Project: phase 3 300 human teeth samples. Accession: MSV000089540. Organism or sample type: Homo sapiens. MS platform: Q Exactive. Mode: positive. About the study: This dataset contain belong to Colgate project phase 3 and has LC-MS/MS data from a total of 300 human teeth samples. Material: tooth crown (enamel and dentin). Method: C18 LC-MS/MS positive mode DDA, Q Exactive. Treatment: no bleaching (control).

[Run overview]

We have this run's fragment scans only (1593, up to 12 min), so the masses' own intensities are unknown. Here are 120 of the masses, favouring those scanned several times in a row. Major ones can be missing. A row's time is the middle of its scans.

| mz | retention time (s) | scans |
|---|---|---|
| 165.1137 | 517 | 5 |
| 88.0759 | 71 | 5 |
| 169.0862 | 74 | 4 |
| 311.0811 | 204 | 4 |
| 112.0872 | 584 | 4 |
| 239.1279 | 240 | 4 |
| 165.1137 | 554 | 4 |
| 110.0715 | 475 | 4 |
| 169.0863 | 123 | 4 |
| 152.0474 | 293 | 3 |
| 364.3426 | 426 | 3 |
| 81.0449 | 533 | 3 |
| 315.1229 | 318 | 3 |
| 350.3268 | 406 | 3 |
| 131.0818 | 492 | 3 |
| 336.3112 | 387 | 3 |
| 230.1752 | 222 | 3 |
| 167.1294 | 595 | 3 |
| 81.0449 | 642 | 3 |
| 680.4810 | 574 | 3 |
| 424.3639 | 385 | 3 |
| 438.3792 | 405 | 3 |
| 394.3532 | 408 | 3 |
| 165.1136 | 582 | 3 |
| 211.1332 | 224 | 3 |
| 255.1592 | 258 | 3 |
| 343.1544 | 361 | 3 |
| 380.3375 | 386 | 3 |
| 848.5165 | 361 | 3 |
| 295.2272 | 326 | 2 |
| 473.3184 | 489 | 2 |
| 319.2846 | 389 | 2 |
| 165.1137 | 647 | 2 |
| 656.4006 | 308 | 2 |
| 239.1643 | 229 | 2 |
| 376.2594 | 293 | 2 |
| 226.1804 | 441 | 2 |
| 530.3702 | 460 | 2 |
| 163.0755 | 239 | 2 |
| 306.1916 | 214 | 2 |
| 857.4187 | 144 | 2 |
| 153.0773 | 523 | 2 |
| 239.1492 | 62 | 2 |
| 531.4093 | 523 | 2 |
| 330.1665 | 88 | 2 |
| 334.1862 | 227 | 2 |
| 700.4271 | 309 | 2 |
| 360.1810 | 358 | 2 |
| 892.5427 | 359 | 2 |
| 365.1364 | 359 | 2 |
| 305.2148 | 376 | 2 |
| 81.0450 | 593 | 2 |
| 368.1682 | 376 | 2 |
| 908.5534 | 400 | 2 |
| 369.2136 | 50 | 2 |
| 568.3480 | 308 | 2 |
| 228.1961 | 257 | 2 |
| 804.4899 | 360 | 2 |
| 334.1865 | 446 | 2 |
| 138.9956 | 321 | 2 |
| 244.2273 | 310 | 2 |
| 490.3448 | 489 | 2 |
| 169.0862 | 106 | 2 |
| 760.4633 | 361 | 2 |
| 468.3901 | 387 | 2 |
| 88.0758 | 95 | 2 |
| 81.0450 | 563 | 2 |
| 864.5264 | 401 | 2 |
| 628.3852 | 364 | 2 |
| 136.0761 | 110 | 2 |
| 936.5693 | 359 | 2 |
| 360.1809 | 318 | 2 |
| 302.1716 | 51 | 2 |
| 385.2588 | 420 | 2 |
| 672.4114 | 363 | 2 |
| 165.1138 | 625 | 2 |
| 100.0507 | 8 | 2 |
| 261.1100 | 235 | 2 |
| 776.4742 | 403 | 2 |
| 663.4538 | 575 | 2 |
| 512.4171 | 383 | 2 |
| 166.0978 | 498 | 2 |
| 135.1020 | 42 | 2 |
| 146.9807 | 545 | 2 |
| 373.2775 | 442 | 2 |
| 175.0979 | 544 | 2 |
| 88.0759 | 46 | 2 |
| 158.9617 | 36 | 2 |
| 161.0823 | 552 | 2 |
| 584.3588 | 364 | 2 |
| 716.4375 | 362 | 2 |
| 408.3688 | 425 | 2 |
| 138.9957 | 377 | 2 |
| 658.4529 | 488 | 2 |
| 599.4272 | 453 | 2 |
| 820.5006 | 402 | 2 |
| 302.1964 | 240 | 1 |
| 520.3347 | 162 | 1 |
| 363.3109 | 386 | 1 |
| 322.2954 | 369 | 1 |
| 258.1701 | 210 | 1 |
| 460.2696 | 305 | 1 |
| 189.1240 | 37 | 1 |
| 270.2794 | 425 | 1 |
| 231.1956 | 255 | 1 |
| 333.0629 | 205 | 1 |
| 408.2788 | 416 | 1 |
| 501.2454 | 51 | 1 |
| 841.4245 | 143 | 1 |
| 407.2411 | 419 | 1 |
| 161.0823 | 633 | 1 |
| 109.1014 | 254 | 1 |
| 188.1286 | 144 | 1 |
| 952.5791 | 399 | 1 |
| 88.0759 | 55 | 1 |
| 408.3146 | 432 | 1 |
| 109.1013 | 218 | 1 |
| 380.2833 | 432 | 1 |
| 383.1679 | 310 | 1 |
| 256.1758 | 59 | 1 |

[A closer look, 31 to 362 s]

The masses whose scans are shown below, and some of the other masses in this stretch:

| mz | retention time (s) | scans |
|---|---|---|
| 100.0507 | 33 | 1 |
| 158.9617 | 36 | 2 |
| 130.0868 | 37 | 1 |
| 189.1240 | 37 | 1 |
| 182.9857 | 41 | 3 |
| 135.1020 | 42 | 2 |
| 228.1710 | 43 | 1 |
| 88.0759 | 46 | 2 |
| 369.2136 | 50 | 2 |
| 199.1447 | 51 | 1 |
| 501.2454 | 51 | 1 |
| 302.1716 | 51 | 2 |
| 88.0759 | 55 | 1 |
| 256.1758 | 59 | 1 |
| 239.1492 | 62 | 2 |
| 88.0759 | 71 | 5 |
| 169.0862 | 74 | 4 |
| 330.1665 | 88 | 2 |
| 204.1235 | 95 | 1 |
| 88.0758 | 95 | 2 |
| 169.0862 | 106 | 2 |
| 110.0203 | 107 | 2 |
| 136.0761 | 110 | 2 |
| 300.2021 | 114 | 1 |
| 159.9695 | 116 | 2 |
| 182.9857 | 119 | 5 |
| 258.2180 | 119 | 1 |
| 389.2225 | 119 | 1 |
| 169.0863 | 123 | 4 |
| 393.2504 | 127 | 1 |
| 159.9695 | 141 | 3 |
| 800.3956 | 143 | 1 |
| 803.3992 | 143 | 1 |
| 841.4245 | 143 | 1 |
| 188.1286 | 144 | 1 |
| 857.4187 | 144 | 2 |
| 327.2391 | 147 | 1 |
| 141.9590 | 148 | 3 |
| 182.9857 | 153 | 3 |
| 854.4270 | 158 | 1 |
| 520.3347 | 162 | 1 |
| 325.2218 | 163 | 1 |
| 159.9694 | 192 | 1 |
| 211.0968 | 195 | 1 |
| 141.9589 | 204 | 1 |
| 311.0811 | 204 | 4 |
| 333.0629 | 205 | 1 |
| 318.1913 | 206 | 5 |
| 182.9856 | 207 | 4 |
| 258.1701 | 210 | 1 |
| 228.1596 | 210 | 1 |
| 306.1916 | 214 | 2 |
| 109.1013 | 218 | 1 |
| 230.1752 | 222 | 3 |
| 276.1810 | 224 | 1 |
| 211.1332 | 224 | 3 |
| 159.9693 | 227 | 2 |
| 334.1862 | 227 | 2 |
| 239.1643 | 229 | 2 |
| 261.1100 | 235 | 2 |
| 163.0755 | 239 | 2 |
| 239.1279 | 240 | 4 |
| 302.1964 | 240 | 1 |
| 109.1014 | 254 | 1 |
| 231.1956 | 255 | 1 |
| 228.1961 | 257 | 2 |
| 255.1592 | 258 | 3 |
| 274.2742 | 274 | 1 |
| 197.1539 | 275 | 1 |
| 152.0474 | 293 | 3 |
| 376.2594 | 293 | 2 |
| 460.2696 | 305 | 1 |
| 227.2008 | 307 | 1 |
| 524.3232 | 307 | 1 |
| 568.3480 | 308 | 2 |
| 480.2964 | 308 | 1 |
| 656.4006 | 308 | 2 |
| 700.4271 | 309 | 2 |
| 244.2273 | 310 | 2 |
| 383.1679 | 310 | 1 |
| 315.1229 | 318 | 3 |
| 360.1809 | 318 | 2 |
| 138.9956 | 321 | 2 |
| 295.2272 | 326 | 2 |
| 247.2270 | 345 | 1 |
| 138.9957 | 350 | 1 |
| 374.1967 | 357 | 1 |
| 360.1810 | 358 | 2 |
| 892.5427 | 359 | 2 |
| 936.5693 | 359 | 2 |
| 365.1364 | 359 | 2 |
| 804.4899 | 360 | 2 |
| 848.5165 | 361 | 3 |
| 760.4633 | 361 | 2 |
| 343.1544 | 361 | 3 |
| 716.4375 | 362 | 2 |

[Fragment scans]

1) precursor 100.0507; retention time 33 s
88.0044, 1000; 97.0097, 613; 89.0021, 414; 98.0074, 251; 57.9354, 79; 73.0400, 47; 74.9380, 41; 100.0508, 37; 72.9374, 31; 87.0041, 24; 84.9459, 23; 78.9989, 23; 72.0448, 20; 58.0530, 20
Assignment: The ion is C3H6N3O+. This scan alone may not settle the call. Much of the strong signal is not assigned to this ion.

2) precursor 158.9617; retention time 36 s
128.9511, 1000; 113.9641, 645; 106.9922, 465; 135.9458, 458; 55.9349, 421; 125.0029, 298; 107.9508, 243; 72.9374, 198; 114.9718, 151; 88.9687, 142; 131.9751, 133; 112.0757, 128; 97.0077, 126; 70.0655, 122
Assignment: Likely salt cluster ion. Estimated probability 0.80.

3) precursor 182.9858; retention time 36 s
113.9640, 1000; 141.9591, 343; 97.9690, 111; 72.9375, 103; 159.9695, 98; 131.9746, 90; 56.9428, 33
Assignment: Likely inorganic or metal-containing ion. Estimated probability 0.80.

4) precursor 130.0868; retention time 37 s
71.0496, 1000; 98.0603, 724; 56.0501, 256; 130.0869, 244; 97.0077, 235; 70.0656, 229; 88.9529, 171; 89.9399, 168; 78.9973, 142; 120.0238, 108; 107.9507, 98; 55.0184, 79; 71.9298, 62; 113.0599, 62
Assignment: Ion C6H12NO2+, likely [M+H]+ of C6H11NO2; structure open. Estimated probability 0.76.
Peaks: m/z 55.0184 C3H3O+ (C3H9NO lost) | m/z 56.0501 C3H6N+ (C3H6O2 lost) | m/z 70.0656 C4H8N+ (C2H4O2 lost) | m/z 71.0496 C4H7O+ (C2H5NO lost) | m/z 98.0603 C5H8NO+ (CH4O lost) | m/z 113.0599 C6H9O2+ (NH3 lost) | m/z 130.0869 C6H12NO2+ precursor

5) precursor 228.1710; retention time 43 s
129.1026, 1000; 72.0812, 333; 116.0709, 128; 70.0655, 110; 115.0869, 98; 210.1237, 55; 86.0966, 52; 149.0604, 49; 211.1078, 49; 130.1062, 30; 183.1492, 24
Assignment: Tentative composition C11H22N3O2+. Estimated probability 0.87. Likely class: Carboxylic acids and derivatives.
Peaks: m/z 70.0655 C4H8N+ | m/z 72.0812 C4H10N+ | m/z 86.0966 C5H12N+ | m/z 115.0869 C5H11N2O+ | m/z 116.0709 C5H10NO2+ | m/z 129.1026 C6H13N2O+ (C5H9NO lost)

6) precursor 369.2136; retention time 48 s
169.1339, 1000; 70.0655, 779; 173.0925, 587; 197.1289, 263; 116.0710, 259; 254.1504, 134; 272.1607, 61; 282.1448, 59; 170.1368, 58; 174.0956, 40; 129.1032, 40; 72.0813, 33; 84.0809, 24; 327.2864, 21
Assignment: [M+H]+ of C17H28N4O5; probably Pro-Val-Gly-Pro, CC(C)C(NC(=O)C1CCCN1)C(=O)NCC(=O)N1CCCC1C(=O)O or a near isomer. Estimated probability 0.73. Likely class: Polypeptides.
Peaks: m/z 70.0655 C4H8N+ | m/z 116.0710 C5H10NO2+ | m/z 169.1339 C9H17N2O+ | m/z 173.0925 C7H13N2O3+ | m/z 197.1289 C10H17N2O2+ | m/z 254.1504 C12H20N3O3+ | m/z 272.1607 C12H22N3O4+ (C5H7NO lost) | m/z 282.1448 C13H20N3O4+ (C4H9NO lost)

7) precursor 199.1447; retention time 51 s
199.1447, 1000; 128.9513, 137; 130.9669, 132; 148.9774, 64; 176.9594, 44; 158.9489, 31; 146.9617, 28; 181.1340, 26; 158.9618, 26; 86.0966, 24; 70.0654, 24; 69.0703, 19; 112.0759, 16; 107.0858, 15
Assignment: Tentative composition C10H19N2O2+. This scan alone may not settle the call.

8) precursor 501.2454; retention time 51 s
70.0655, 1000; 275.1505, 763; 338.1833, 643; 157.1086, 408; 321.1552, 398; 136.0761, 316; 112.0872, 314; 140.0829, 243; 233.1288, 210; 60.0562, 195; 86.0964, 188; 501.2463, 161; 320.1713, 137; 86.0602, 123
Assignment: [M+H]+ of C24H32N6O6; a weak lead is Arg-Tyr-Tyr, NC(N)=NCCCC(N)C(=O)NC(Cc1ccc(O)cc1)C(=O)NC(Cc1ccc(O)cc1)C(=O)O or something close to it. Estimated probability 0.53.
Peaks: m/z 70.0655 C4H8N+ | m/z 86.0602 C4H8NO+ | m/z 86.0964 C5H12N+ | m/z 112.0872 C5H10N3+ | m/z 136.0761 C8H10NO+ | m/z 140.0829 C6H10N3O+ | m/z 157.1086 C6H13N4O+ | m/z 233.1288 C13H17N2O2+ | m/z 320.1713 C15H22N5O3+ | m/z 338.1833 C15H24N5O4+ | m/z 501.2463 C24H33N6O6+ precursor

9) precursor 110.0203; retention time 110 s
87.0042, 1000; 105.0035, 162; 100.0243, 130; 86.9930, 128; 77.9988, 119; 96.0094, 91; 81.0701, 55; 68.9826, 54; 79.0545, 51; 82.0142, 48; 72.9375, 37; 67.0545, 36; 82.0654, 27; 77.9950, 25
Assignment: Likely inorganic or metal-containing ion. Estimated probability 0.65.

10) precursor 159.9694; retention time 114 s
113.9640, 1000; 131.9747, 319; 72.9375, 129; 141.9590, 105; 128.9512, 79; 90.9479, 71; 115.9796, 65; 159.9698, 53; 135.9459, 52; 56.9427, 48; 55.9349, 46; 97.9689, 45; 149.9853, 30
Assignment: Likely inorganic or metal-containing ion. Estimated probability 0.80.

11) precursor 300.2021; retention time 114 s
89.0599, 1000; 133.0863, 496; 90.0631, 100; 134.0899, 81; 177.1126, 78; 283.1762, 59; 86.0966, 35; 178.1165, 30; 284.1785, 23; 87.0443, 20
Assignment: Likely Hexaethylene glycol, OCCOCCOCCOCCOCCOCCO (C12H26O7, [M+NH4]+). Estimated probability 0.85.
Peaks: m/z 89.0599 C4H9O2+ (piece *CCOCCO) | m/z 133.0863 C6H13O3+ (piece *CCOCCOCCO) | m/z 283.1762 C12H27O7+ (NH3 lost)
Ranked candidates for C12H26O7 [M+NH4]+: Hexaethylene glycol, OCCOCCOCCOCCOCCOCCO (0.85) | none of these (0.15)

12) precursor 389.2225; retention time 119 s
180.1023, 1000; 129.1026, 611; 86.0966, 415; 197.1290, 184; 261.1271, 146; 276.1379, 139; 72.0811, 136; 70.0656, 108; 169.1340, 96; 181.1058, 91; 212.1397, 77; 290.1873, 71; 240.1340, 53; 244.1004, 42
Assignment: Candidate ion formulas, none certain: C25H29N2O2+ 0.67; C17H33N4O4S+ 0.18. The first would be C25H28N2O2 as [M+H]+. Assuming C25H29N2O2+: assigned product ions: 276.1379 C19H18NO+, 261.1271 C19H17O+, 197.1290 C10H17N2O2+, 180.1023 C10H14NO2+, 169.1340 C9H17N2O+, 129.1026 C6H13N2O+, 86.0966 C5H12N+, 72.0811 C4H10N+, 70.0656 C4H8N+.

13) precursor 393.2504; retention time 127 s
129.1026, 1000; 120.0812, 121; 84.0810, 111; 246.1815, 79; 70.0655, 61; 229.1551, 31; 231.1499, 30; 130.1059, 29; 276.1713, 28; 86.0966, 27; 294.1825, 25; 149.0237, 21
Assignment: [M+H]+ of C20H32N4O4; probably Phe-Lys-Val, CC(C)C(NC(=O)C(CCCCN)NC(=O)C(N)Cc1ccccc1)C(=O)O or a near isomer. Estimated probability 0.71.
Peaks: m/z 70.0655 C4H8N+ | m/z 84.0810 C5H10N+ | m/z 120.0812 C8H10N+ | m/z 129.1026 C6H13N2O+ | m/z 246.1815 C11H24N3O3+

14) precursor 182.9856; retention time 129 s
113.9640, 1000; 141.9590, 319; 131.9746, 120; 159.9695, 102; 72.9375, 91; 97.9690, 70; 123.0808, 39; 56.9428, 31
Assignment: Likely inorganic or metal-containing ion. Estimated probability 0.80.

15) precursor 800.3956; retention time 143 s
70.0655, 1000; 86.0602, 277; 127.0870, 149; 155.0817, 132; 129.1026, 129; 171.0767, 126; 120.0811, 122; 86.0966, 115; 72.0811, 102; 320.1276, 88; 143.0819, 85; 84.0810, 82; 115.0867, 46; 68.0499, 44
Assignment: Small ions: 171.0767 C7H11N2O3+, 155.0817 C7H11N2O2+, 143.0819 C6H11N2O2+, 129.1026 C6H13N2O+, 127.0870 C6H11N2O+, 120.0811 C8H10N+, 86.0966 C5H12N+, 86.0602 C4H8NO+, 84.0810 C5H10N+, 72.0811 C4H10N+, 70.0655 C4H8N+. Possible markers: 70.0655 (proline immonium).

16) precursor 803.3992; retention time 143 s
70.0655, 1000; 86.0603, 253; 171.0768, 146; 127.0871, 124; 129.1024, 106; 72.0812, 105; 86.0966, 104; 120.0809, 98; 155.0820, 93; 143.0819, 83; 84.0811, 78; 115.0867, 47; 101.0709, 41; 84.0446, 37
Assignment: Small ions: 171.0768 C7H11N2O3+, 155.0820 C7H11N2O2+, 143.0819 C6H11N2O2+, 129.1024 C6H13N2O+, 127.0871 C6H11N2O+, 120.0809 C8H10N+, 86.0966 C5H12N+, 86.0603 C4H8NO+, 84.0811 C5H10N+, 72.0812 C4H10N+, 70.0655 C4H8N+. Possible markers: 70.0655 (proline immonium).

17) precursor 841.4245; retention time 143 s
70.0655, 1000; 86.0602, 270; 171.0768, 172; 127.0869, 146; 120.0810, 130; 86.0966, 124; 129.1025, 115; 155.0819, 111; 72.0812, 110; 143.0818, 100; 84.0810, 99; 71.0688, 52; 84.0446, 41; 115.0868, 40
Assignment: Tentative composition C44H57N8O9+. Estimated probability 0.78.
Peaks: m/z 70.0655 C4H8N+ | m/z 72.0812 C4H10N+ | m/z 84.0446 C4H6NO+ | m/z 84.0810 C5H10N+ | m/z 86.0602 C4H8NO+ | m/z 86.0966 C5H12N+ | m/z 115.0868 C5H11N2O+ | m/z 120.0810 C8H10N+ | m/z 127.0869 C6H11N2O+ | m/z 129.1025 C6H13N2O+ | m/z 143.0818 C6H11N2O2+ | m/z 155.0819 C7H11N2O2+ | m/z 171.0768 C7H11N2O3+

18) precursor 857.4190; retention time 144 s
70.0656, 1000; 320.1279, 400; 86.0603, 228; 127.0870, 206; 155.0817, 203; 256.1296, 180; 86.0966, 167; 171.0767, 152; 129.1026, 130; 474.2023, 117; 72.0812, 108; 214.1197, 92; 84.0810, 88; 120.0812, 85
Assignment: Small ions: 171.0767 C7H11N2O3+, 155.0817 C7H11N2O2+, 129.1026 C6H13N2O+, 127.0870 C6H11N2O+, 120.0812 C8H10N+, 86.0966 C5H12N+, 86.0603 C4H8NO+, 84.0810 C5H10N+, 72.0812 C4H10N+, 70.0656 C4H8N+. Possible markers: 86.0966 (leucine or isoleucine immonium), 70.0656 (proline immonium).

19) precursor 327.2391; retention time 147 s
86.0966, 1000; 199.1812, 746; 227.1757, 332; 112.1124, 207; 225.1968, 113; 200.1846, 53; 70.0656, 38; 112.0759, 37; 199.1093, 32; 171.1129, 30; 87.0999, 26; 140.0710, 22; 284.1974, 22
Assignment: Tentative composition C16H31N4O3+. Estimated probability 0.76.
Peaks: m/z 86.0966 C5H12N+ | m/z 112.1124 C7H14N+ | m/z 199.1812 C11H23N2O+ | m/z 225.1968 C13H25N2O+ | m/z 227.1757 C12H23N2O2+

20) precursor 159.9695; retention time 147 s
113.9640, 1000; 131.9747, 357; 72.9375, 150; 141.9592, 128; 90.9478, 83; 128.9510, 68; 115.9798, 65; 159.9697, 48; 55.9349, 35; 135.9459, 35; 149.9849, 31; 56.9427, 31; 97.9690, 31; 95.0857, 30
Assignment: Likely inorganic or metal-containing ion. Estimated probability 0.80.

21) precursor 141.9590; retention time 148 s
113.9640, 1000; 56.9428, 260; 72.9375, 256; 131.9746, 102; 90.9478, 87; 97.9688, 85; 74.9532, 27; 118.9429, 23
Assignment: Likely inorganic or metal-containing ion. Estimated probability 0.80.

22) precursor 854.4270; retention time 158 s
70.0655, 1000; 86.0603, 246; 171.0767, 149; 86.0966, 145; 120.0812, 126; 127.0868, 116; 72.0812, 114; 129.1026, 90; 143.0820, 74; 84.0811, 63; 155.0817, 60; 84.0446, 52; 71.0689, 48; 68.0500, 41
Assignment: Small ions: 171.0767 C7H11N2O3+, 155.0817 C7H11N2O2+, 143.0820 C6H11N2O2+, 129.1026 C6H13N2O+, 127.0868 C6H11N2O+, 120.0812 C8H10N+, 86.0966 C5H12N+, 86.0603 C4H8NO+, 84.0811 C5H10N+, 84.0446 C4H6NO+, 72.0812 C4H10N+, 70.0655 C4H8N+. Possible markers: 70.0655 (proline immonium).

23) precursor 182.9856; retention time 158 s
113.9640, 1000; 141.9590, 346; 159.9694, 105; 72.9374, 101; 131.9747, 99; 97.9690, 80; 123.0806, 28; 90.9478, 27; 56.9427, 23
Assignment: Likely inorganic or metal-containing ion. Estimated probability 0.80.

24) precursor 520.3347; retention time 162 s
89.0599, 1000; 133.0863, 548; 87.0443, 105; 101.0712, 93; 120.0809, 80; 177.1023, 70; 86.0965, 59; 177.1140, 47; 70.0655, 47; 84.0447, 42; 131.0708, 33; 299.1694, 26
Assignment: Tentative composition C22H50NO12+. Estimated probability 0.79.
Peaks: m/z 87.0443 C4H7O2+ | m/z 89.0599 C4H9O2+ | m/z 133.0863 C6H13O3+

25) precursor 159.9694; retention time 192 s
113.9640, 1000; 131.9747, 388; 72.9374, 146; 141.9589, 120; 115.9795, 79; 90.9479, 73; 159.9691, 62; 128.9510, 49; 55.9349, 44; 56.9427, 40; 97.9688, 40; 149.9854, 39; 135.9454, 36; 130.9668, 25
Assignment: Likely inorganic or metal-containing ion. Estimated probability 0.80.

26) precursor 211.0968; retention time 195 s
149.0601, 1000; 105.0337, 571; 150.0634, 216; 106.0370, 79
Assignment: Likely 2-(2-Hydroxyethoxy)ethyl benzoate, O=C(OCCOCCO)c1ccccc1 (C11H14O4, [M+H]+). Estimated probability 0.76.
Peaks: m/z 105.0337 C7H5O+ benzoyl | m/z 149.0601 C9H9O2+ (piece *CCOC(=O)c1ccccc1)
Ranked candidates for C11H14O4 [M+H]+: 2-(2-Hydroxyethoxy)ethyl benzoate, O=C(OCCOCCO)c1ccccc1 (0.76) | none of these (0.24)

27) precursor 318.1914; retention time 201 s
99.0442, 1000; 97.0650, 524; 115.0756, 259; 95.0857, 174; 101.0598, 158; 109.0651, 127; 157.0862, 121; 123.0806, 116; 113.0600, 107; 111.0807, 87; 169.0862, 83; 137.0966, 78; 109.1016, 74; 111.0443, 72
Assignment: Ion C15H28NO6+, likely [M+NH4]+ of C15H24O6; structure open. Estimated probability 0.89.
Peaks: m/z 95.0857 C7H11+ | m/z 97.0650 C6H9O+ | m/z 99.0442 C5H7O2+ | m/z 101.0598 C5H9O2+ | m/z 109.0651 C7H9O+ | m/z 109.1016 C8H13+ | m/z 111.0443 C6H7O2+ | m/z 111.0807 C7H11O+ | m/z 113.0600 C6H9O2+ | m/z 115.0756 C6H11O2+ | m/z 123.0806 C8H11O+ | m/z 137.0966 C9H13O+ | m/z 157.0862 C8H13O3+ | m/z 169.0862 C9H13O3+
Ranked candidates for C15H24O6 [M+NH4]+: CC=COC1C(C2COC(C)(C)O2)OC2OC(C)(C)OC21 (0.11) | none of these (0.89)

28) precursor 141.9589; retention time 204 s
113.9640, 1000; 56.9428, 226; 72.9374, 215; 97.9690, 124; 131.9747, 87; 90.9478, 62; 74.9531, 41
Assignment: Likely inorganic or metal-containing ion. Estimated probability 0.80.

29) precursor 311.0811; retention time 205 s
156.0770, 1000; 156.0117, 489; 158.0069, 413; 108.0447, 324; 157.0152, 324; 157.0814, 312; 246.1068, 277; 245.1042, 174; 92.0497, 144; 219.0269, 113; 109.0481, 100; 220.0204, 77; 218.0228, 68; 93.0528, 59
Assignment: Likely Sulfadimethoxine, COc1cc(NS(=O)(=O)c2ccc(N)cc2)nc(OC)n1 (C12H14N4O4S, [M+H]+). Estimated probability 0.76. Likely class: Benzene and substituted derivatives.
Peaks: m/z 92.0497 C6H6N+ (piece *c1ccc(N)cc1) | m/z 108.0447 C6H6NO+ | m/z 156.0117 C6H6NO2S+ (piece *S(=O)(=O)c1ccc(N)cc1) | m/z 156.0770 C6H10N3O2+ (piece *Nc1cc(OC)nc(OC)n1) | m/z 218.0228 C6H8N3O4S+ (piece *S(=O)(=O)Nc1cc(OC)nc(OC)n1) | m/z 245.1042 C12H13N4O2+ (H2O2S lost)
Ranked candidates for C12H14N4O4S [M+H]+: Sulfadimethoxine, COc1cc(NS(=O)(=O)c2ccc(N)cc2)nc(OC)n1 (0.76) | sulphamoprine, COc1cc(OC)nc(NS(=O)(=O)c2ccc(N)cc2)n1 (0.09) | Sulfadoxine, COc1ncnc(NS(=O)(=O)c2ccc(N)cc2)c1OC (0.05) | none of these (0.10)

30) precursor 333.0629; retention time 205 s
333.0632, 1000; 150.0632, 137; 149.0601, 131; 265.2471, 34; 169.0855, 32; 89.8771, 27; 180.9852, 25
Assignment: Appears at about the same time as scan 29, and together they fit one molecule, C12H14N4O4S, as [M+H]+ there and [M+Na]+ here. Likely Sulfadimethoxine, COc1cc(NS(=O)(=O)c2ccc(N)cc2)nc(OC)n1 (C12H14N4O4S, [M+Na]+). Estimated probability 0.74. Likely class: Benzene and substituted derivatives. Another ion of the same compound would help confirm this.
Peaks: m/z 149.0601 C9H9O2+ | m/z 150.0632 C5H9N3NaO+ | m/z 169.0855 C9H13O3+ | m/z 333.0632 C12H14N4NaO4S+ precursor

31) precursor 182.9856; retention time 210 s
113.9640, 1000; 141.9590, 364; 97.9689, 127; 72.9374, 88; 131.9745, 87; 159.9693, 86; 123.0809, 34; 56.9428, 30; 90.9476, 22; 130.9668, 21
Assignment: Likely inorganic or metal-containing ion. Estimated probability 0.80.

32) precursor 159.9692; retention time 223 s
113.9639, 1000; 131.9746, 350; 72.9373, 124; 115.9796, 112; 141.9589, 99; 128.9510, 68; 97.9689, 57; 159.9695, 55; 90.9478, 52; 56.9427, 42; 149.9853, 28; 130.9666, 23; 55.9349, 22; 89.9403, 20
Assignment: Likely inorganic or metal-containing ion. Estimated probability 0.80.

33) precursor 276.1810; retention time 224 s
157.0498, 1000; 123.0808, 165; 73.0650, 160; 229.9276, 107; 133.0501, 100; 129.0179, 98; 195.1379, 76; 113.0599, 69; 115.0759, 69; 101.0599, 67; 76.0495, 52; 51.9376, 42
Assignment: Tentative composition C13H26NO5+. Much of the strong signal is not assigned to this ion.

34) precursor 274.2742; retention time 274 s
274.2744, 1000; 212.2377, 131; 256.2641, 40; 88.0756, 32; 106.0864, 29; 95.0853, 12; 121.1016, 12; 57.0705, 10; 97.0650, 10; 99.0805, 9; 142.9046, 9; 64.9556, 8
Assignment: [M+H]+ of C16H35NO2; a weak lead is Lauryldiethanolamine, CCCCCCCCCCCCN(CCO)CCO or something close to it. Estimated probability 0.67.
Peaks: m/z 57.0705 C4H9+ | m/z 88.0756 C4H10NO+ | m/z 95.0853 C7H11+ | m/z 97.0650 C6H9O+ | m/z 99.0805 C6H11O+ | m/z 106.0864 C4H12NO2+ | m/z 121.1016 C9H13+ | m/z 212.2377 C14H30N+ (C2H6O2 lost) | m/z 256.2641 C16H34NO+ (H2O lost) | m/z 274.2744 C16H36NO2+ precursor

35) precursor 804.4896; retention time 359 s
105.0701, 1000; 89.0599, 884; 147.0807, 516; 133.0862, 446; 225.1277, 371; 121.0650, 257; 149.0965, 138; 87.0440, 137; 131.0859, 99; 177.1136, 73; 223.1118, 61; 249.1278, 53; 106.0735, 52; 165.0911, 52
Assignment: Ion C44H70NO12+, likely [M+NH4]+ of C44H66O12; structure open. Estimated probability 0.72.
Peaks: m/z 87.0440 C4H7O2+ | m/z 105.0701 C8H9+ | m/z 121.0650 C8H9O+ | m/z 131.0859 C10H11+ | m/z 147.0807 C10H11O+ | m/z 149.0965 C10H13O+ | m/z 165.0911 C10H13O2+ | m/z 223.1118 C16H15O+ | m/z 225.1277 C16H17O+ | m/z 249.1278 C18H17O+

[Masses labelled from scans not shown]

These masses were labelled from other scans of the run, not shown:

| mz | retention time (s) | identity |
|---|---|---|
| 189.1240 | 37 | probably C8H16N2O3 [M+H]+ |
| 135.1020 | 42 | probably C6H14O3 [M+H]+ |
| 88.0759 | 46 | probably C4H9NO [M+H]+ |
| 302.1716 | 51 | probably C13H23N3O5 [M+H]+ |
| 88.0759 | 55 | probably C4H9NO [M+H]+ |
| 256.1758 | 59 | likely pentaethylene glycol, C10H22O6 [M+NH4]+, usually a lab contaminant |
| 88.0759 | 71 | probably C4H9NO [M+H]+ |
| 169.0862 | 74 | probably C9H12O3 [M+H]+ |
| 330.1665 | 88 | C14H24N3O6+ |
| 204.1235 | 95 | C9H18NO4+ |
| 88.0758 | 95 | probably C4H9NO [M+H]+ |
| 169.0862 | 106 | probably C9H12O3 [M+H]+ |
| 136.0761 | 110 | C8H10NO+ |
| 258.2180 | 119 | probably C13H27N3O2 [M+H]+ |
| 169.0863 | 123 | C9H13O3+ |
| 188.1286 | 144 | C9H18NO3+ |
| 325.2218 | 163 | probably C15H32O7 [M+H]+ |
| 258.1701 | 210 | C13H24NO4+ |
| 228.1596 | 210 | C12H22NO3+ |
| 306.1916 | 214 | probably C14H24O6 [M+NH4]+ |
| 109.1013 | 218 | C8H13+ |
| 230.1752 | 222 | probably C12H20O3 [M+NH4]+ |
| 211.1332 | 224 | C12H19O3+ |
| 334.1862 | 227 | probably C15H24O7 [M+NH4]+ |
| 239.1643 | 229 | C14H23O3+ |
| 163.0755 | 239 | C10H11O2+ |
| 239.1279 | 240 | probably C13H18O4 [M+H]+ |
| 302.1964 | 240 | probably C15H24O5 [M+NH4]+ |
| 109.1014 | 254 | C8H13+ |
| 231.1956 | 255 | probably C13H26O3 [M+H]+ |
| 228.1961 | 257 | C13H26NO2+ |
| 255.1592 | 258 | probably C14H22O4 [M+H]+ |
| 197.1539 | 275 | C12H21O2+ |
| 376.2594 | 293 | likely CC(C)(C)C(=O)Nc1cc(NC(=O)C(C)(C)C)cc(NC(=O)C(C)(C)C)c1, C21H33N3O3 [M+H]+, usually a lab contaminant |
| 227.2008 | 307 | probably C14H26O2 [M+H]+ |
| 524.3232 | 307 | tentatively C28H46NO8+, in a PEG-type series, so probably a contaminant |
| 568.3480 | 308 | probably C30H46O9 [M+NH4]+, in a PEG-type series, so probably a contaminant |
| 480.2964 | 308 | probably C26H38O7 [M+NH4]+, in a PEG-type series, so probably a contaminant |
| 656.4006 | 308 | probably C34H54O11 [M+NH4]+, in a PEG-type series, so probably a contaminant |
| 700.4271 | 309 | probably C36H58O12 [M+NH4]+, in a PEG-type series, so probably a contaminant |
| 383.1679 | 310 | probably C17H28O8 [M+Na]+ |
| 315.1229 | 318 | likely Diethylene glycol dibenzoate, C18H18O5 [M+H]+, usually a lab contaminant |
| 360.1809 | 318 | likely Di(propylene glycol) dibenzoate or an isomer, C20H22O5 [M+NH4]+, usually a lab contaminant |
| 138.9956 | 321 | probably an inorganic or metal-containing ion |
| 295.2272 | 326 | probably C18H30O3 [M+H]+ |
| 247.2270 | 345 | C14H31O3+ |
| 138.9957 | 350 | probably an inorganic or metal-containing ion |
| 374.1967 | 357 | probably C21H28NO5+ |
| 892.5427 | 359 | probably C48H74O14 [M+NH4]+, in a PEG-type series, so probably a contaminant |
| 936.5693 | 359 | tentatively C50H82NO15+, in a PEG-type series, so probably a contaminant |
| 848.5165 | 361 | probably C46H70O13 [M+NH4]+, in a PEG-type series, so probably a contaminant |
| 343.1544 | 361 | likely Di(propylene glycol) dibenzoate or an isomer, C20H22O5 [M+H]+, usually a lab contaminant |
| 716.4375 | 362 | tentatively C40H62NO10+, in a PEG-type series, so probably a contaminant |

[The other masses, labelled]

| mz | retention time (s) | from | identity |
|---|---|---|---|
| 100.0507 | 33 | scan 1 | probably C3H6N3O+ (the spectrum may be mixed) |
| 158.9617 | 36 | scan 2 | probably a salt cluster ion |
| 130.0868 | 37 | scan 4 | probably C6H11NO2 [M+H]+ |
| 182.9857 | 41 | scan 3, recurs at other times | probably an inorganic or metal-containing ion (perhaps background, or a peak's tail) |
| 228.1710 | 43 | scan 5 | tentatively C11H22N3O2+ |
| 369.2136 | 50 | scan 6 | likely Pro-Val-Gly-Pro or an isomer, C17H28N4O5 [M+H]+ |
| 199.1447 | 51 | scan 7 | tentatively C10H19N2O2+ |
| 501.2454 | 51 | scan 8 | tentatively Arg-Tyr-Tyr or an isomer, C24H32N6O6 [M+H]+ |
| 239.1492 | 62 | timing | probably [M+H]+ of the molecule that gives 256.1758 (likely pentaethylene glycol), usually a lab contaminant |
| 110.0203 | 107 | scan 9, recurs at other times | probably an inorganic or metal-containing ion (perhaps background, or a peak's tail) |
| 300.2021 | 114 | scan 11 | likely Hexaethylene glycol, C12H26O7 [M+NH4]+, usually a lab contaminant |
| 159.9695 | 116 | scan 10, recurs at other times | probably an inorganic or metal-containing ion (perhaps background, or a peak's tail) |
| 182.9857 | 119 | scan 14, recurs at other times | probably an inorganic or metal-containing ion (perhaps background, or a peak's tail) |
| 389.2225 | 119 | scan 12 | unassigned |
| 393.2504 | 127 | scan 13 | likely Phe-Lys-Val or an isomer, C20H32N4O4 [M+H]+ |
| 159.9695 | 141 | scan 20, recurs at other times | probably an inorganic or metal-containing ion (perhaps background, or a peak's tail) |
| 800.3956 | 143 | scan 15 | unassigned |
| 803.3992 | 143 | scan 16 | unassigned |
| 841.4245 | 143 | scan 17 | tentatively C44H57N8O9+ |
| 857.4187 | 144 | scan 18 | unassigned |
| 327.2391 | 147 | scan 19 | tentatively C16H31N4O3+ |
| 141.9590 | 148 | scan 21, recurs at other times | probably an inorganic or metal-containing ion (perhaps background, or a peak's tail) |
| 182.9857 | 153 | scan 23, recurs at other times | probably an inorganic or metal-containing ion (perhaps background, or a peak's tail) |
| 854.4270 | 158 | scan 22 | unassigned |
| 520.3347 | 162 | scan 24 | tentatively C22H50NO12+ |
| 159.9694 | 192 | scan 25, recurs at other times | probably an inorganic or metal-containing ion (perhaps background, or a peak's tail) |
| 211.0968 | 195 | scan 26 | likely 2-(2-Hydroxyethoxy)ethyl benzoate, C11H14O4 [M+H]+, usually a lab contaminant |
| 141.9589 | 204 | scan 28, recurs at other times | probably an inorganic or metal-containing ion (perhaps background, or a peak's tail) |
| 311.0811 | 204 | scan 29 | likely Sulfadimethoxine, C12H14N4O4S [M+H]+, often an added standard |
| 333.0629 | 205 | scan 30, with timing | probably [M+Na]+ of the molecule that gives 311.0811 (likely Sulfadimethoxine), often an added standard |
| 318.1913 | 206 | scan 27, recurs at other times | probably C15H24O6 [M+NH4]+ (perhaps background, or a peak's tail) |
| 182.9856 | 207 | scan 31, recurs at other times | probably an inorganic or metal-containing ion (perhaps background, or a peak's tail) |
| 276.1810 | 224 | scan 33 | tentatively C13H26NO5+ (the spectrum may be mixed) |
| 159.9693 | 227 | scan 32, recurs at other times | probably an inorganic or metal-containing ion (perhaps background, or a peak's tail) |
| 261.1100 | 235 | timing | probably [M+Na]+ of the molecule that gives 239.1279 (C13H18O4) |
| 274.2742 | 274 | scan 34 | tentatively Lauryldiethanolamine or an isomer, C16H35NO2 [M+H]+, usually a lab contaminant |
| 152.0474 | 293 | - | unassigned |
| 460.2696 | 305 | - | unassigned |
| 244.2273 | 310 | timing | probably [M+NH4]+ of the molecule that gives 227.2008 (C14H26O2) |
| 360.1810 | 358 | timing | probably [M+NH4]+ of the molecule that gives 343.1544 (likely Di(propylene glycol) dibenzoate or an isomer), usually a lab contaminant |
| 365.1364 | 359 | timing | probably [M+Na]+ of the molecule that gives 343.1544 (likely Di(propylene glycol) dibenzoate or an isomer), usually a lab contaminant |
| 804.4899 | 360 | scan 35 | probably C44H66O12 [M+NH4]+, in a PEG-type series, so probably a contaminant |
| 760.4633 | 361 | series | likely a PEG-type polymer or detergent, in a series with steps of C2H4O |

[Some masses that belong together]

- At 59 s, 2 masses probably come from one molecule, likely pentaethylene glycol (C10H22O6), usually a lab contaminant: 256.1758 [M+NH4]+ and 239.1492 [M+H]+.
- At 204 s, 2 masses probably come from one molecule, likely Sulfadimethoxine (C12H14N4O4S), often an added standard: 311.0811 [M+H]+ and 333.0629 [M+Na]+.
- At 240 s, 2 masses probably come from one molecule, C13H18O4: 239.1279 [M+H]+ and 261.1100 [M+Na]+.
- At 307 s, 2 masses probably come from one molecule, C14H26O2: 227.2008 [M+H]+ and 244.2273 [M+NH4]+.
- At 361 s, 3 masses probably come from one molecule, likely Di(propylene glycol) dibenzoate or an isomer (C20H22O5), usually a lab contaminant: 343.1544 [M+H]+, 365.1364 [M+Na]+ and 360.1810 [M+NH4]+.